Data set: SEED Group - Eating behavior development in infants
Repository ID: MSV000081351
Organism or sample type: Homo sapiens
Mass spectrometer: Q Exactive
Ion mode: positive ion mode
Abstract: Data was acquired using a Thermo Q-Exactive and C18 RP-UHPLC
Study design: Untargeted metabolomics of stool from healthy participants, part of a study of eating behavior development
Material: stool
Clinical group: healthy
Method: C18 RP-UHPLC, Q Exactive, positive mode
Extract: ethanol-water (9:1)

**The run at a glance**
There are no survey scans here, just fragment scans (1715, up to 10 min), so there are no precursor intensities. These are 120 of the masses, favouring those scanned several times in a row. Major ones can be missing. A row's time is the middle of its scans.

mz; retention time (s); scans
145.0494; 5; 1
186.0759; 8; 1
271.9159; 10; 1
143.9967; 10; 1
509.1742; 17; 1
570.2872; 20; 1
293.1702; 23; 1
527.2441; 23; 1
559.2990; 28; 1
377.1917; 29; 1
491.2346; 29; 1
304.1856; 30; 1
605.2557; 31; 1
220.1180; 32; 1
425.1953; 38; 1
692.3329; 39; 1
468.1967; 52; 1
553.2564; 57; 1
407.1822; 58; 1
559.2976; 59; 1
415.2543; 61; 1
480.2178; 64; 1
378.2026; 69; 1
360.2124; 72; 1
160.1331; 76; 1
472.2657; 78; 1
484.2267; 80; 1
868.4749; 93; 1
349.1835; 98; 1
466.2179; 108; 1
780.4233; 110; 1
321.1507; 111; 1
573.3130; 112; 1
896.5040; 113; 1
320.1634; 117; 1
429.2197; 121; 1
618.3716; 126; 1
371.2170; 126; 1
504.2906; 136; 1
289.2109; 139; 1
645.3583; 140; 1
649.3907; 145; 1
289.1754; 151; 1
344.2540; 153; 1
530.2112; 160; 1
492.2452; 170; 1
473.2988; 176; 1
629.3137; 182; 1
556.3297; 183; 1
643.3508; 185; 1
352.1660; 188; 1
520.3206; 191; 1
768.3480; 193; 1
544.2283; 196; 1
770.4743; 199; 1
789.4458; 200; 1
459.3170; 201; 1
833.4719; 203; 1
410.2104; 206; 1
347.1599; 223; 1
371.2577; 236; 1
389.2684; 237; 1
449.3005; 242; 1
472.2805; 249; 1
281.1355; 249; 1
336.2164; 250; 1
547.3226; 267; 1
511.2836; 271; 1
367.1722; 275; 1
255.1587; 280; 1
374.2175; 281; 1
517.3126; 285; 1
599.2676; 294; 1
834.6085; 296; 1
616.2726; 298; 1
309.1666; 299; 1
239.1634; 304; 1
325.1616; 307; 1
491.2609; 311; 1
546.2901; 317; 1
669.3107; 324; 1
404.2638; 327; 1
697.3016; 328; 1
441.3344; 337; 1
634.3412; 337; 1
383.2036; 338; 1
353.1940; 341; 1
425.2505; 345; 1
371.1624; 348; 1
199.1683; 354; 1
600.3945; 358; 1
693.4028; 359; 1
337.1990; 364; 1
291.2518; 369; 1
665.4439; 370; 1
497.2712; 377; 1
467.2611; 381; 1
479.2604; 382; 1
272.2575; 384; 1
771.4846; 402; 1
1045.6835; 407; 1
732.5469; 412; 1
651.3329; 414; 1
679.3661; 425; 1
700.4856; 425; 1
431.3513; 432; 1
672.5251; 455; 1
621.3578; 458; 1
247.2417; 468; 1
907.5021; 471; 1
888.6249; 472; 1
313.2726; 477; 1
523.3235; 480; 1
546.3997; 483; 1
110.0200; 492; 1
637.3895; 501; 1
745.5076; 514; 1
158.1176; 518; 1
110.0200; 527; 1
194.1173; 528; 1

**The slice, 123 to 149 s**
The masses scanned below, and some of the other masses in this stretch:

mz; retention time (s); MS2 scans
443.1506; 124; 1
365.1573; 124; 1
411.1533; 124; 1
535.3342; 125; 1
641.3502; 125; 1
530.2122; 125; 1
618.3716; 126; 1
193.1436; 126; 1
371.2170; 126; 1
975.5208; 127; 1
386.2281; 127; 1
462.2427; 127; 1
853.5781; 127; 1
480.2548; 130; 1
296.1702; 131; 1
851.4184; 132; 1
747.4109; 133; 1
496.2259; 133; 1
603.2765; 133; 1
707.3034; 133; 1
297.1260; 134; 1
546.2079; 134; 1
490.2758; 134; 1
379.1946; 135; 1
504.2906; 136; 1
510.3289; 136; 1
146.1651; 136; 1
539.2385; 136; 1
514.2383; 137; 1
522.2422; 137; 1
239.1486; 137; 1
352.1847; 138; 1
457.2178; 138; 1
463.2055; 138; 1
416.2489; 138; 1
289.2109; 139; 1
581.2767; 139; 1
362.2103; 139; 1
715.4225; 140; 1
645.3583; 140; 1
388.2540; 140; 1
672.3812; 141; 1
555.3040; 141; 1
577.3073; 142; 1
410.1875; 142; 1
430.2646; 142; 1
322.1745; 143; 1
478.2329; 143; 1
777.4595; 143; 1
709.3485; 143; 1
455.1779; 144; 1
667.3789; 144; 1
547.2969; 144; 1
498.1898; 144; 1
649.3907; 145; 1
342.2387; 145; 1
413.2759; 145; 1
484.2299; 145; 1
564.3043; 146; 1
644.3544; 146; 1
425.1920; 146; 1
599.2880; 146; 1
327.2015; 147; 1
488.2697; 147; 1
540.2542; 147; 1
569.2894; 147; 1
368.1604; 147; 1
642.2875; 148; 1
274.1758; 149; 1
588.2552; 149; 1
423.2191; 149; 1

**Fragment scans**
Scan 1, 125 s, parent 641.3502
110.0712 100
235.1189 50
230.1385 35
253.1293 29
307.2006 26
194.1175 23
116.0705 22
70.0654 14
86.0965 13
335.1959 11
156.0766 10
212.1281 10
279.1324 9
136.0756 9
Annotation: By mass alone: 156.0766 C6H10N3O2+, 136.0756 C8H10NO+, 116.0705 C5H10NO2+, 110.0712 C5H8N3+, 86.0965 C5H12N+, 70.0654 C4H8N+. Commonly read as 110.0712 (histidine immonium), though other structures fit. No confident formula. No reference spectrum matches.

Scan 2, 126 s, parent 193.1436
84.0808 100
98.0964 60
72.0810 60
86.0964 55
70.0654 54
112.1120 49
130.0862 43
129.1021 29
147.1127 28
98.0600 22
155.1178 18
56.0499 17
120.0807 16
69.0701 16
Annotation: By mass alone: 147.1127 C6H15N2O2+, 120.0807 C8H10N+, 112.1120 C7H14N+, 98.0964 C6H12N+, 86.0964 C5H12N+, 84.0808 C5H10N+, 72.0810 C4H10N+, 70.0654 C4H8N+, 56.0499 C3H6N+. Commonly read as 120.0807 (phenylalanine immonium), 86.0964 (leucine or isoleucine immonium), 84.0808 (lysine or pipecolate immonium), though other structures fit. Tentative formulas, best first: C10H17N4+, score 0.08. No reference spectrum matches.

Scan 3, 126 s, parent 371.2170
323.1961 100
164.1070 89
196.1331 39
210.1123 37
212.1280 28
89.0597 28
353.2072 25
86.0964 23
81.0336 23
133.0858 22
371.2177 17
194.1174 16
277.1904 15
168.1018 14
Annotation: Ion formula probably C18H31N2O6+. Confidence 0.59.
Peak formulas, by exact mass:
  371.2177 = precursor
  353.2072 = C18H29N2O5+ loss of H2O
  323.1961 = C17H27N2O4+ loss of CH4O2
  277.1904 = C16H25N2O2+ loss of C2H6O4
  212.1280 = C11H18NO3+
  210.1123 = C11H16NO3+
  196.1331 = C11H18NO2+
  194.1174 = C11H16NO2+
  168.1018 = C9H14NO2+
  164.1070 = C10H14NO+
  133.0858 = C6H13O3+
  89.0597 = C4H9O2+
  86.0964 = C5H12N+
  81.0336 = C5H5O+

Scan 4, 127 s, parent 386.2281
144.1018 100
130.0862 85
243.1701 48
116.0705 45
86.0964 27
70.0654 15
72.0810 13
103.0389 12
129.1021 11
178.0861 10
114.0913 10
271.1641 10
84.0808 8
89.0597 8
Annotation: Likely formula C18H31N3O6 ([M+H]+, ion C18H32N3O6+). Confidence 0.98. Class: Carboxylic acids and derivatives.
Peak formulas, by exact mass:
  271.1641 = C13H23N2O4+
  243.1701 = C12H23N2O3+
  178.0861 = C10H12NO2+
  144.1018 = C7H14NO2+
  130.0862 = C6H12NO2+
  129.1021 = C6H13N2O+
  116.0705 = C5H10NO2+
  114.0913 = C6H12NO+
  103.0389 = C4H7O3+
  89.0597 = C4H9O2+
  86.0964 = C5H12N+
  84.0808 = C5H10N+
  72.0810 = C4H10N+
  70.0654 = C4H8N+

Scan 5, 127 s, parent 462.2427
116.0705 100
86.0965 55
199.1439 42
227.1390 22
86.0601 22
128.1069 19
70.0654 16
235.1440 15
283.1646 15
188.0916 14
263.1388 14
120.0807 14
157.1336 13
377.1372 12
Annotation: Likely formula C20H35N3O9 ([M+H]+, ion C20H36N3O9+). Confidence 0.95. Class: Carboxylic acids and derivatives.
Peak formulas, by exact mass:
  283.1646 = C14H23N2O4+
  235.1440 = C13H19N2O2+
  227.1390 = C11H19N2O3+
  199.1439 = C10H19N2O2+
  188.0916 = C8H14NO4+
  157.1336 = C8H17N2O+
  128.1069 = C7H14NO+
  120.0807 = C8H10N+
  116.0705 = C5H10NO2+
  86.0965 = C5H12N+
  86.0601 = C4H8NO+
  70.0654 = C4H8N+

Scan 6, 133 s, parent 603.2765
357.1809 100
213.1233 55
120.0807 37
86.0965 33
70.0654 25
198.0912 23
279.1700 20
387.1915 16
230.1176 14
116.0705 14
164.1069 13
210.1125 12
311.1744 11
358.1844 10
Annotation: Precursor loses C12H20O10 to 279.1700. By mass alone: 164.1069 C10H14NO+, 120.0807 C8H10N+, 116.0705 C5H10NO2+, 86.0965 C5H12N+, 70.0654 C4H8N+. Commonly read as 120.0807 (phenylalanine immonium), 86.0965 (leucine or isoleucine immonium), 70.0654 (proline immonium), though other structures fit. No confident formula. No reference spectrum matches.

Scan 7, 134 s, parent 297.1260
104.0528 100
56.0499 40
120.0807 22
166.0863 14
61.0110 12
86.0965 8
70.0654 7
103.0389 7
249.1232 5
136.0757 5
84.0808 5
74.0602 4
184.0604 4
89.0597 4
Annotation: Putatively H-Met-Phe-OH (C14H20N2O3S, [M+H]+): CSCCC(N)C(=O)NC(Cc1ccccc1)C(=O)O. Class: Organic acids and derivatives / Carboxylic acids and derivatives.
Peak formulas, by exact mass:
  249.1232 = C13H17N2O3+ loss of CH4S
  166.0863 = C9H12NO2+ (*NC(Cc1ccccc1)C(=O)O)
  120.0807 = C8H10N+ phenylalanine immonium
  104.0528 = C4H10NS+ (*C(N)CCSC)
  86.0965 = C5H12N+
  84.0808 = C5H10N+
  74.0602 = C3H8NO+
  70.0654 = C4H8N+
  61.0110 = C2H5S+
  56.0499 = C3H6N+

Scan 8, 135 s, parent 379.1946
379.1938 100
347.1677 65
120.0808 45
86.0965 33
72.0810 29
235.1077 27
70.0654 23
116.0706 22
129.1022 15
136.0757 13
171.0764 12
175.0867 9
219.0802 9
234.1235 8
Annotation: Precursor loses CH4O to 347.1677. By mass alone: 171.0764 C7H11N2O3+, 136.0757 C8H10NO+, 129.1022 C6H13N2O+, 120.0808 C8H10N+, 116.0706 C5H10NO2+, 86.0965 C5H12N+, 72.0810 C4H10N+, 70.0654 C4H8N+. Commonly read as 136.0757 (tyrosine immonium), 120.0808 (phenylalanine immonium), 86.0965 (leucine or isoleucine immonium), though other structures fit. No confident formula. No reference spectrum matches.

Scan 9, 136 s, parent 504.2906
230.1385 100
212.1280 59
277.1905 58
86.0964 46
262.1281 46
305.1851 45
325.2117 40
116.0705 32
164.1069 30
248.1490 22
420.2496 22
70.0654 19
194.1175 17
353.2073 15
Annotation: Likely formula C23H41N3O9 ([M+H]+, ion C23H42N3O9+). Confidence 0.98. Class: Carboxylic acids and derivatives.
Peak formulas, by exact mass:
  420.2496 = C22H34N3O5+
  353.2073 = C18H29N2O5+
  325.2117 = C17H29N2O4+
  277.1905 = C16H25N2O2+
  262.1281 = C11H20NO6+
  248.1490 = C11H22NO5+
  230.1385 = C11H20NO4+
  212.1280 = C11H18NO3+
  194.1175 = C11H16NO2+
  164.1069 = C10H14NO+
  116.0705 = C5H10NO2+
  86.0964 = C5H12N+
  70.0654 = C4H8N+

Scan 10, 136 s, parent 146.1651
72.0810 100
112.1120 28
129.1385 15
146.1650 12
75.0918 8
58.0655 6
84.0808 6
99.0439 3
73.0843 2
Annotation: Level 2: spermidine | C7H19N3 | [M+H]+ | NCCCCNCCCN. (Organic nitrogen compounds / Organonitrogen compounds).
Peak formulas, by exact mass:
  146.1650 = precursor
  129.1385 = C7H17N2+ loss of NH3
  75.0918 = C3H11N2+ loss of C4H9N
  72.0810 = C4H10N+ (*CCCCN)
  58.0655 = C3H8N+ loss of C4H12N2

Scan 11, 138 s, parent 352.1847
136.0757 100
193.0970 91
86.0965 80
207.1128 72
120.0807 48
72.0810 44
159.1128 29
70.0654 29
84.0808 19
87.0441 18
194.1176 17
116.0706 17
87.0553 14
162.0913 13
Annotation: Likely formula C17H25N3O5 ([M+H]+, ion C17H26N3O5+). Confidence 0.97.
Peak formulas, by exact mass:
  207.1128 = C11H15N2O2+
  194.1176 = C11H16NO2+
  193.0970 = C10H13N2O2+
  162.0913 = C10H12NO+
  159.1128 = C7H15N2O2+
  136.0757 = C8H10NO+
  120.0807 = C8H10N+
  116.0706 = C5H10NO2+
  87.0553 = C3H7N2O+
  87.0441 = C4H7O2+
  86.0965 = C5H12N+
  84.0808 = C5H10N+
  72.0810 = C4H10N+
  70.0654 = C4H8N+

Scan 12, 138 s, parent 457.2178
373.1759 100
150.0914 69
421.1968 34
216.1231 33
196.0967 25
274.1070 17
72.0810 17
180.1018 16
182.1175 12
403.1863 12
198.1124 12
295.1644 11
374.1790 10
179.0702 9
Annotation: Likely formula C21H32N2O9 ([M+H]+, ion C21H33N2O9+). Confidence 0.96. Class: Carboxylic acids and derivatives.
Peak formulas, by exact mass:
  421.1968 = C21H29N2O7+ loss of 2 H2O
  403.1863 = C21H27N2O6+ loss of 3 H2O
  373.1759 = C20H25N2O5+
  295.1644 = C15H23N2O4+
  216.1231 = C10H18NO4+
  198.1124 = C10H16NO3+
  196.0967 = C10H14NO3+
  182.1175 = C10H16NO2+
  180.1018 = C10H14NO2+
  179.0702 = C10H11O3+
  150.0914 = C9H12NO+
  72.0810 = C4H10N+

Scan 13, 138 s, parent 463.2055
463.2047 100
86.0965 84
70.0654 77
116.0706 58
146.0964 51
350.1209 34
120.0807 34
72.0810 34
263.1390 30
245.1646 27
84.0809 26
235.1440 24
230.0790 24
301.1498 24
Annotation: By mass alone: 146.0964 C10H12N+, 120.0807 C8H10N+, 116.0706 C5H10NO2+, 86.0965 C5H12N+, 84.0809 C5H10N+, 72.0810 C4H10N+, 70.0654 C4H8N+. Commonly read as 120.0807 (phenylalanine immonium), 86.0965 (leucine or isoleucine immonium), 84.0809 (lysine or pipecolate immonium), though other structures fit. No confident formula. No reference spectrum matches.

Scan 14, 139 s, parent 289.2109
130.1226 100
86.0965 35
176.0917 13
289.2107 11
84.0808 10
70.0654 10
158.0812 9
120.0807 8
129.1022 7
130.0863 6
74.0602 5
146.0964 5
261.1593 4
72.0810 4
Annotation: Ion formula probably C14H29N2O4+. Confidence 0.51. Class: Carboxylic acids and derivatives.
Peak formulas, by exact mass:
  289.2107 = precursor
  176.0917 = C7H14NO4+
  158.0812 = C7H12NO3+
  146.0964 = C10H12N+
  130.1226 = C7H16NO+
  130.0863 = C6H12NO2+
  129.1022 = C6H13N2O+
  120.0807 = C8H10N+
  86.0965 = C5H12N+
  84.0808 = C5H10N+
  74.0602 = C3H8NO+
  70.0654 = C4H8N+

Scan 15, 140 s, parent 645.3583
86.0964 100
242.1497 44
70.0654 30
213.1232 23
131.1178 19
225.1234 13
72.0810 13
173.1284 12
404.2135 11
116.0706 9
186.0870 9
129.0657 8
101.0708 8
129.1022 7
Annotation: Likely formula C27H48N8O10 ([M+H]+, ion C27H49N8O10+). Confidence 0.93.
Peak formulas, by exact mass:
  404.2135 = C16H30N5O7+
  242.1497 = C11H20N3O3+
  225.1234 = C11H17N2O3+
  213.1232 = C10H17N2O3+
  186.0870 = C7H12N3O3+
  173.1284 = C8H17N2O2+
  131.1178 = C6H15N2O+
  129.1022 = C6H13N2O+
  129.0657 = C5H9N2O2+
  116.0706 = C5H10NO2+
  101.0708 = C4H9N2O+
  86.0964 = C5H12N+
  72.0810 = C4H10N+
  70.0654 = C4H8N+

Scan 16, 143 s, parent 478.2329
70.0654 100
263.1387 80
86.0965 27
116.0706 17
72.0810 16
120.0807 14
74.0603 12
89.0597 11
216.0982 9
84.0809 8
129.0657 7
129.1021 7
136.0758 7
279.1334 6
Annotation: Ion formula probably C27H32N3O5+. Confidence 0.57.
Peak formulas, by exact mass:
  279.1334 = C14H19N2O4+
  263.1387 = C14H19N2O3+
  216.0982 = C8H14N3O4+
  136.0758 = C8H10NO+
  129.1021 = C6H13N2O+
  129.0657 = C5H9N2O2+
  120.0807 = C8H10N+
  116.0706 = C5H10NO2+
  86.0965 = C5H12N+
  84.0809 = C5H10N+
  74.0603 = C3H8NO+
  72.0810 = C4H10N+
  70.0654 = C4H8N+

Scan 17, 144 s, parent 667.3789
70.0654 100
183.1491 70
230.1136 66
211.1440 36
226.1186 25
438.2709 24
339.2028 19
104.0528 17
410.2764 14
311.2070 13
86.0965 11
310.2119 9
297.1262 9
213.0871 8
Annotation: By mass alone: 86.0965 C5H12N+, 70.0654 C4H8N+. Commonly read as 70.0654 (proline immonium), though other structures fit. No confident formula. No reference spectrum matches.

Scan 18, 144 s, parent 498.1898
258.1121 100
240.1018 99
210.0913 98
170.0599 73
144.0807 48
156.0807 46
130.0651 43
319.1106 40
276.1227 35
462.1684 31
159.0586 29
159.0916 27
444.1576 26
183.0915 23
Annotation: Precursor loses 2 H2O to 462.1684, 3 H2O to 444.1576. By mass alone: 159.0916 C10H11N2+, 156.0807 C11H10N+, 144.0807 C10H10N+, 130.0651 C9H8N+. Commonly read as 159.0916 (tryptophan immonium), 130.0651 (indole methylene), though other structures fit. Tentative formulas, best first: C22H32N3O8S+, score 0.43. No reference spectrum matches.

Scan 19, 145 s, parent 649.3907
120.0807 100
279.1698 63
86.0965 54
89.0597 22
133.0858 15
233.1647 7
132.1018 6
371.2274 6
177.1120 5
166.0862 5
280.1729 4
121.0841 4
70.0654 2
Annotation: By mass alone: 133.0858 C6H13O3+, 132.1018 C6H14NO2+, 120.0807 C8H10N+, 89.0597 C4H9O2+, 86.0965 C5H12N+. Commonly read as 133.0858 (polyethylene glycol unit), 120.0807 (phenylalanine immonium), 89.0597 (polyethylene glycol unit), though other structures fit. No confident formula. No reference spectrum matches.

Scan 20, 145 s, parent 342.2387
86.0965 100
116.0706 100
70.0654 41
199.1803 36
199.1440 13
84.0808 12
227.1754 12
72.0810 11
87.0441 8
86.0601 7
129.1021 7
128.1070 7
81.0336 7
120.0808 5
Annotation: [M+H]+ of C17H31N3O4; a weak lead is Ile-Ile-Pro, CCC(C)C(N)C(=O)NC(C(=O)N1CCCC1C(=O)O)C(C)CC or something close to it. Confidence 0.52. Class: Carboxylic acids and derivatives.
Structure candidates for C17H31N3O4 [M+H]+, most likely first:
  Ile-Ile-Pro, CCC(C)C(N)C(=O)NC(C(=O)N1CCCC1C(=O)O)C(C)CC, p=0.25
  Ile-Leu-Pro, CCC(C)C(N)C(=O)NC(CC(C)C)C(=O)N1CCCC1C(=O)O, p=0.08
  Leu-Ile-Pro, CCC(C)C(NC(=O)C(N)CC(C)C)C(=O)N1CCCC1C(=O)O, p=0.05
  Leu-Leu-Pro, CC(C)CC(N)C(=O)NC(CC(C)C)C(=O)N1CCCC1C(=O)O, p=0.05
  something else, p=0.57
Peak formulas, by exact mass:
  227.1754 = C12H23N2O2+
  199.1803 = C11H23N2O+
  199.1440 = C10H19N2O2+
  129.1021 = C6H13N2O+
  128.1070 = C7H14NO+
  120.0808 = C8H10N+
  116.0706 = C5H10NO2+
  87.0441 = C4H7O2+
  86.0965 = C5H12N+
  86.0601 = C4H8NO+
  84.0808 = C5H10N+
  81.0336 = C5H5O+
  72.0810 = C4H10N+
  70.0654 = C4H8N+

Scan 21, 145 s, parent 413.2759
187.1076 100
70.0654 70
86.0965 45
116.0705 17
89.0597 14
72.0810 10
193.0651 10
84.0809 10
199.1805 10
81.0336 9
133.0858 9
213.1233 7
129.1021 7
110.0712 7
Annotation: [M+H]+ of C20H36N4O5; a weak lead is CCC(C)C(NC(=O)C(N)CC(C)C)C(=O)N1CCCC1C(=O)NC(C)C(=O)O or something close to it. Confidence 0.52. Class: Polypeptides.
Structure candidates for C20H36N4O5 [M+H]+, most likely first:
  CCC(C)C(NC(=O)C(N)CC(C)C)C(=O)N1CCCC1C(=O)NC(C)C(=O)O, p=0.18
  CCC(C)C(N)C(=O)NC(C(=O)N1CCCC1C(=O)NC(C)C(=O)O)C(C)CC (in silico), p=0.06
  something else, p=0.76
Peak formulas, by exact mass:
  213.1233 = C10H17N2O3+
  199.1805 = C11H23N2O+
  193.0651 = C14H9O+
  187.1076 = C8H15N2O3+
  129.1021 = C6H13N2O+
  116.0705 = C5H10NO2+
  110.0712 = C5H8N3+
  86.0965 = C5H12N+
  84.0809 = C5H10N+
  81.0336 = C5H5O+
  72.0810 = C4H10N+
  70.0654 = C4H8N+

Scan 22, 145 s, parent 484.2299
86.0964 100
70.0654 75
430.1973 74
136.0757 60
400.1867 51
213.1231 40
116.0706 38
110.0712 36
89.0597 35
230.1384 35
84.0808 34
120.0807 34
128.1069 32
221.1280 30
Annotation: Likely formula C22H33N3O9 ([M+H]+, ion C22H34N3O9+). Confidence 0.98.
Peak formulas, by exact mass:
  430.1973 = C22H28N3O6+ loss of 3 H2O
  400.1867 = C21H26N3O5+
  230.1384 = C11H20NO4+
  221.1280 = C12H17N2O2+
  213.1231 = C10H17N2O3+
  136.0757 = C8H10NO+
  128.1069 = C7H14NO+
  120.0807 = C8H10N+
  116.0706 = C5H10NO2+
  110.0712 = C5H8N3+
  89.0597 = C4H9O2+
  86.0964 = C5H12N+
  84.0808 = C5H10N+
  70.0654 = C4H8N+

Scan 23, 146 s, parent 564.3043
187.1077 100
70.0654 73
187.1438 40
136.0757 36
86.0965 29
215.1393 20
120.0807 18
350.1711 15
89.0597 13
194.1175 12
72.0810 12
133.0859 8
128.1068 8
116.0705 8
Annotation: Ion formula probably C28H48NNaO7P+. The call may need more than this one scan. Confidence 0.54.
Peak formulas, by exact mass:
  194.1175 = C11H16NO2+
  136.0757 = C8H10NO+
  128.1068 = C7H14NO+
  120.0807 = C8H10N+
  116.0705 = C5H10NO2+
  86.0965 = C5H12N+
  72.0810 = C4H10N+
  70.0654 = C4H8N+

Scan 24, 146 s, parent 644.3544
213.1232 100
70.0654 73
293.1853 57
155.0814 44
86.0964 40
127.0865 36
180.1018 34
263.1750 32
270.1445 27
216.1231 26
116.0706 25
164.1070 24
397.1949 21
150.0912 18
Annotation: By mass alone: 164.1070 C10H14NO+, 155.0814 C7H11N2O2+, 150.0912 C9H12NO+, 127.0865 C6H11N2O+, 116.0706 C5H10NO2+, 86.0964 C5H12N+, 70.0654 C4H8N+. Commonly read as 86.0964 (leucine or isoleucine immonium), 70.0654 (proline immonium), though other structures fit. No confident formula. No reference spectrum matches.

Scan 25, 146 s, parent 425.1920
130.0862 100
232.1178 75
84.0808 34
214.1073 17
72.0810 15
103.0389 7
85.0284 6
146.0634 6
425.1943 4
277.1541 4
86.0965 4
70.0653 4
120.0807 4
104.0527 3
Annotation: Ion formula probably C20H29N2O8+. Confidence 0.51.
Peak formulas, by exact mass:
  425.1943 = precursor
  232.1178 = C10H18NO5+
  214.1073 = C10H16NO4+
  130.0862 = C6H12NO2+
  103.0389 = C4H7O3+
  85.0284 = C4H5O2+
  84.0808 = C5H10N+
  72.0810 = C4H10N+

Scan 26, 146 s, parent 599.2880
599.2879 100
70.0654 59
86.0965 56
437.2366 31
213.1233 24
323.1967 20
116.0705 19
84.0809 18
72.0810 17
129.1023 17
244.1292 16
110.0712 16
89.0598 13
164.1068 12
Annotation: Precursor loses C6H10O5 to 437.2366. By mass alone: 129.1023 C6H13N2O+, 116.0705 C5H10NO2+, 110.0712 C5H8N3+, 89.0598 C4H9O2+, 86.0965 C5H12N+, 84.0809 C5H10N+, 72.0810 C4H10N+, 70.0654 C4H8N+. Commonly read as 110.0712 (histidine immonium), 89.0598 (polyethylene glycol unit), 86.0965 (leucine or isoleucine immonium), though other structures fit. No confident formula. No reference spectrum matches.

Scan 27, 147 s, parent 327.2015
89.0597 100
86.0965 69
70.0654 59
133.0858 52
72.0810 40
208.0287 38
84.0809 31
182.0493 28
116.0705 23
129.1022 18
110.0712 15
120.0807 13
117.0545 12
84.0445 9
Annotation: By mass alone: 133.0858 C6H13O3+, 129.1022 C6H13N2O+, 120.0807 C8H10N+, 117.0545 C5H9O3+, 116.0705 C5H10NO2+, 110.0712 C5H8N3+, 89.0597 C4H9O2+, 86.0965 C5H12N+, 84.0809 C5H10N+, 84.0445 C4H6NO+, 72.0810 C4H10N+, 70.0654 C4H8N+. Commonly read as 133.0858 (polyethylene glycol unit), 89.0597 (polyethylene glycol unit), 86.0965 (leucine or isoleucine immonium), though other structures fit. Tentative formulas, best first: C15H27N4O4+, score 0.11. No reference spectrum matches.

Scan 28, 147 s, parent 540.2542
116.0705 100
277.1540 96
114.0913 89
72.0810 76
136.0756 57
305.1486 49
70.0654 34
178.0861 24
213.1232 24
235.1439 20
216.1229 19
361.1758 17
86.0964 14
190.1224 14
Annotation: Likely formula C25H37N3O10 ([M+H]+, ion C25H38N3O10+). Confidence 0.71.
Peak formulas, by exact mass:
  361.1758 = C19H25N2O5+
  305.1486 = C16H21N2O4+
  277.1540 = C15H21N2O3+
  235.1439 = C13H19N2O2+
  216.1229 = C10H18NO4+
  213.1232 = C10H17N2O3+
  190.1224 = C12H16NO+
  178.0861 = C10H12NO2+
  136.0756 = C8H10NO+
  116.0705 = C5H10NO2+
  114.0913 = C6H12NO+
  86.0964 = C5H12N+
  72.0810 = C4H10N+
  70.0654 = C4H8N+

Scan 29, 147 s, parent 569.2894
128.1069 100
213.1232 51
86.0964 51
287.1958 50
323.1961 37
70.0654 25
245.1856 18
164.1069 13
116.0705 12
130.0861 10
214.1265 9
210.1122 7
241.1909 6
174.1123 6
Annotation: Ion formula probably C25H41N6O9+. The call may need more than this one scan. Confidence 0.58.
Peak formulas, by exact mass:
  323.1961 = C17H27N2O4+
  287.1958 = C14H27N2O4+
  245.1856 = C12H25N2O3+
  241.1909 = C13H25N2O2+
  213.1232 = C10H17N2O3+
  210.1122 = C11H16NO3+
  174.1123 = C8H16NO3+
  164.1069 = C10H14NO+
  130.0861 = C6H12NO2+
  128.1069 = C7H14NO+
  116.0705 = C5H10NO2+
  86.0964 = C5H12N+
  70.0654 = C4H8N+

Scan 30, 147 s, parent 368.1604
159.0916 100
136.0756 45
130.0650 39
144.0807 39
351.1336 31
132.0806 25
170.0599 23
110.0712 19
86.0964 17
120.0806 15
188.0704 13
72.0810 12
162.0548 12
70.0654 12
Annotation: [M+H]+ of C20H21N3O4; probably Tryptophyltyrosine, NC(Cc1c[nH]c2ccccc12)C(=O)NC(Cc1ccc(O)cc1)C(=O)O or a near isomer. Confidence 0.72. Class: Carboxylic acids and derivatives.
Peak formulas, by exact mass:
  351.1336 = C20H19N2O4+ loss of NH3
  188.0704 = C11H10NO2+
  170.0599 = C11H8NO+
  162.0548 = C9H8NO2+
  159.0916 = C10H11N2+
  144.0807 = C10H10N+
  136.0756 = C8H10NO+
  132.0806 = C9H10N+
  130.0650 = C9H8N+
  120.0806 = C8H10N+
  110.0712 = C5H8N3+
  86.0964 = C5H12N+
  72.0810 = C4H10N+
  70.0654 = C4H8N+

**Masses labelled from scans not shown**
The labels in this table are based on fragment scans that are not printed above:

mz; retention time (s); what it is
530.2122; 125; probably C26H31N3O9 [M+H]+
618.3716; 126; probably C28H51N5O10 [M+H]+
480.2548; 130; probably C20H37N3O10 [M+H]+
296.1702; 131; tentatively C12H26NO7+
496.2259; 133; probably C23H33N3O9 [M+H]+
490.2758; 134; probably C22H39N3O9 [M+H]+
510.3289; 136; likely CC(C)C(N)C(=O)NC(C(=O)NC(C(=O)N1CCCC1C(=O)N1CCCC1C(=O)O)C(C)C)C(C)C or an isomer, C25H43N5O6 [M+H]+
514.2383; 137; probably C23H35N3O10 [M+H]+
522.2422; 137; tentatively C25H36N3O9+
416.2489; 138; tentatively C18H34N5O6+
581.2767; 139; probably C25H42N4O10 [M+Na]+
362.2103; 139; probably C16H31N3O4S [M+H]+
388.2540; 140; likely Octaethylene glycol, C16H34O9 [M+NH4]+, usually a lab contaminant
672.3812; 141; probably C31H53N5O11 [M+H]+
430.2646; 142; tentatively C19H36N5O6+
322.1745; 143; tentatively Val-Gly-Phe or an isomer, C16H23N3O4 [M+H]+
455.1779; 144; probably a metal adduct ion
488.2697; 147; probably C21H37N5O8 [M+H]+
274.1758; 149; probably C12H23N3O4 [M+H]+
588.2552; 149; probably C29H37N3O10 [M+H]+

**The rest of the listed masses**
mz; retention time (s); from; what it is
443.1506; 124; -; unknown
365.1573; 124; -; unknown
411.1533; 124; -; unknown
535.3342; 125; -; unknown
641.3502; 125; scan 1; unknown
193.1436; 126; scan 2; unknown
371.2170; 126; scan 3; tentatively C18H31N2O6+
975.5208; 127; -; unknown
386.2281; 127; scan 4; probably C18H31N3O6 [M+H]+
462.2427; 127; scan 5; probably C20H35N3O9 [M+H]+
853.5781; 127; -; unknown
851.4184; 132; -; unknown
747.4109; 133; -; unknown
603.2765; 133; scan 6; unknown
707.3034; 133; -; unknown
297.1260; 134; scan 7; putatively H-Met-Phe-OH, C14H20N2O3S [M+H]+
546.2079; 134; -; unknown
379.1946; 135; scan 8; unknown
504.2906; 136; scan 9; probably C23H41N3O9 [M+H]+
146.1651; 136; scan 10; putatively spermidine, C7H19N3 [M+H]+
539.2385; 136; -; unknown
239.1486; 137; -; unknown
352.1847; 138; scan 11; probably C17H25N3O5 [M+H]+
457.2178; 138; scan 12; probably C21H32N2O9 [M+H]+
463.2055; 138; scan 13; unknown
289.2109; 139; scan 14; tentatively C14H29N2O4+
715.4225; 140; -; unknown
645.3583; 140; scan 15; probably C27H48N8O10 [M+H]+
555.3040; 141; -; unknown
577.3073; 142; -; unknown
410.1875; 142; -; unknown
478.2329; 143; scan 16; tentatively C27H32N3O5+
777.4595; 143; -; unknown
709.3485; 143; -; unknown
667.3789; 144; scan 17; unknown
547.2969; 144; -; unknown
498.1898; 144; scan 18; unknown
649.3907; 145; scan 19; unknown
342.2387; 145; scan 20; tentatively Ile-Ile-Pro or an isomer, C17H31N3O4 [M+H]+
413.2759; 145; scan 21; tentatively CCC(C)C(NC(=O)C(N)CC(C)C)C(=O)N1CCCC1C(=O)NC(C)C(=O)O or an isomer, C20H36N4O5 [M+H]+
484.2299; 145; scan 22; probably C22H33N3O9 [M+H]+
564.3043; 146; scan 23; tentatively C28H48NNaO7P+
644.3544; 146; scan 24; unknown
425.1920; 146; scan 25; tentatively C20H29N2O8+
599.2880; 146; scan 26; unknown
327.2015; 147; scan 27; unknown
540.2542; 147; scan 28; probably C25H37N3O10 [M+H]+
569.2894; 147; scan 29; tentatively C25H41N6O9+
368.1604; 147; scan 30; likely Tryptophyltyrosine or an isomer, C20H21N3O4 [M+H]+
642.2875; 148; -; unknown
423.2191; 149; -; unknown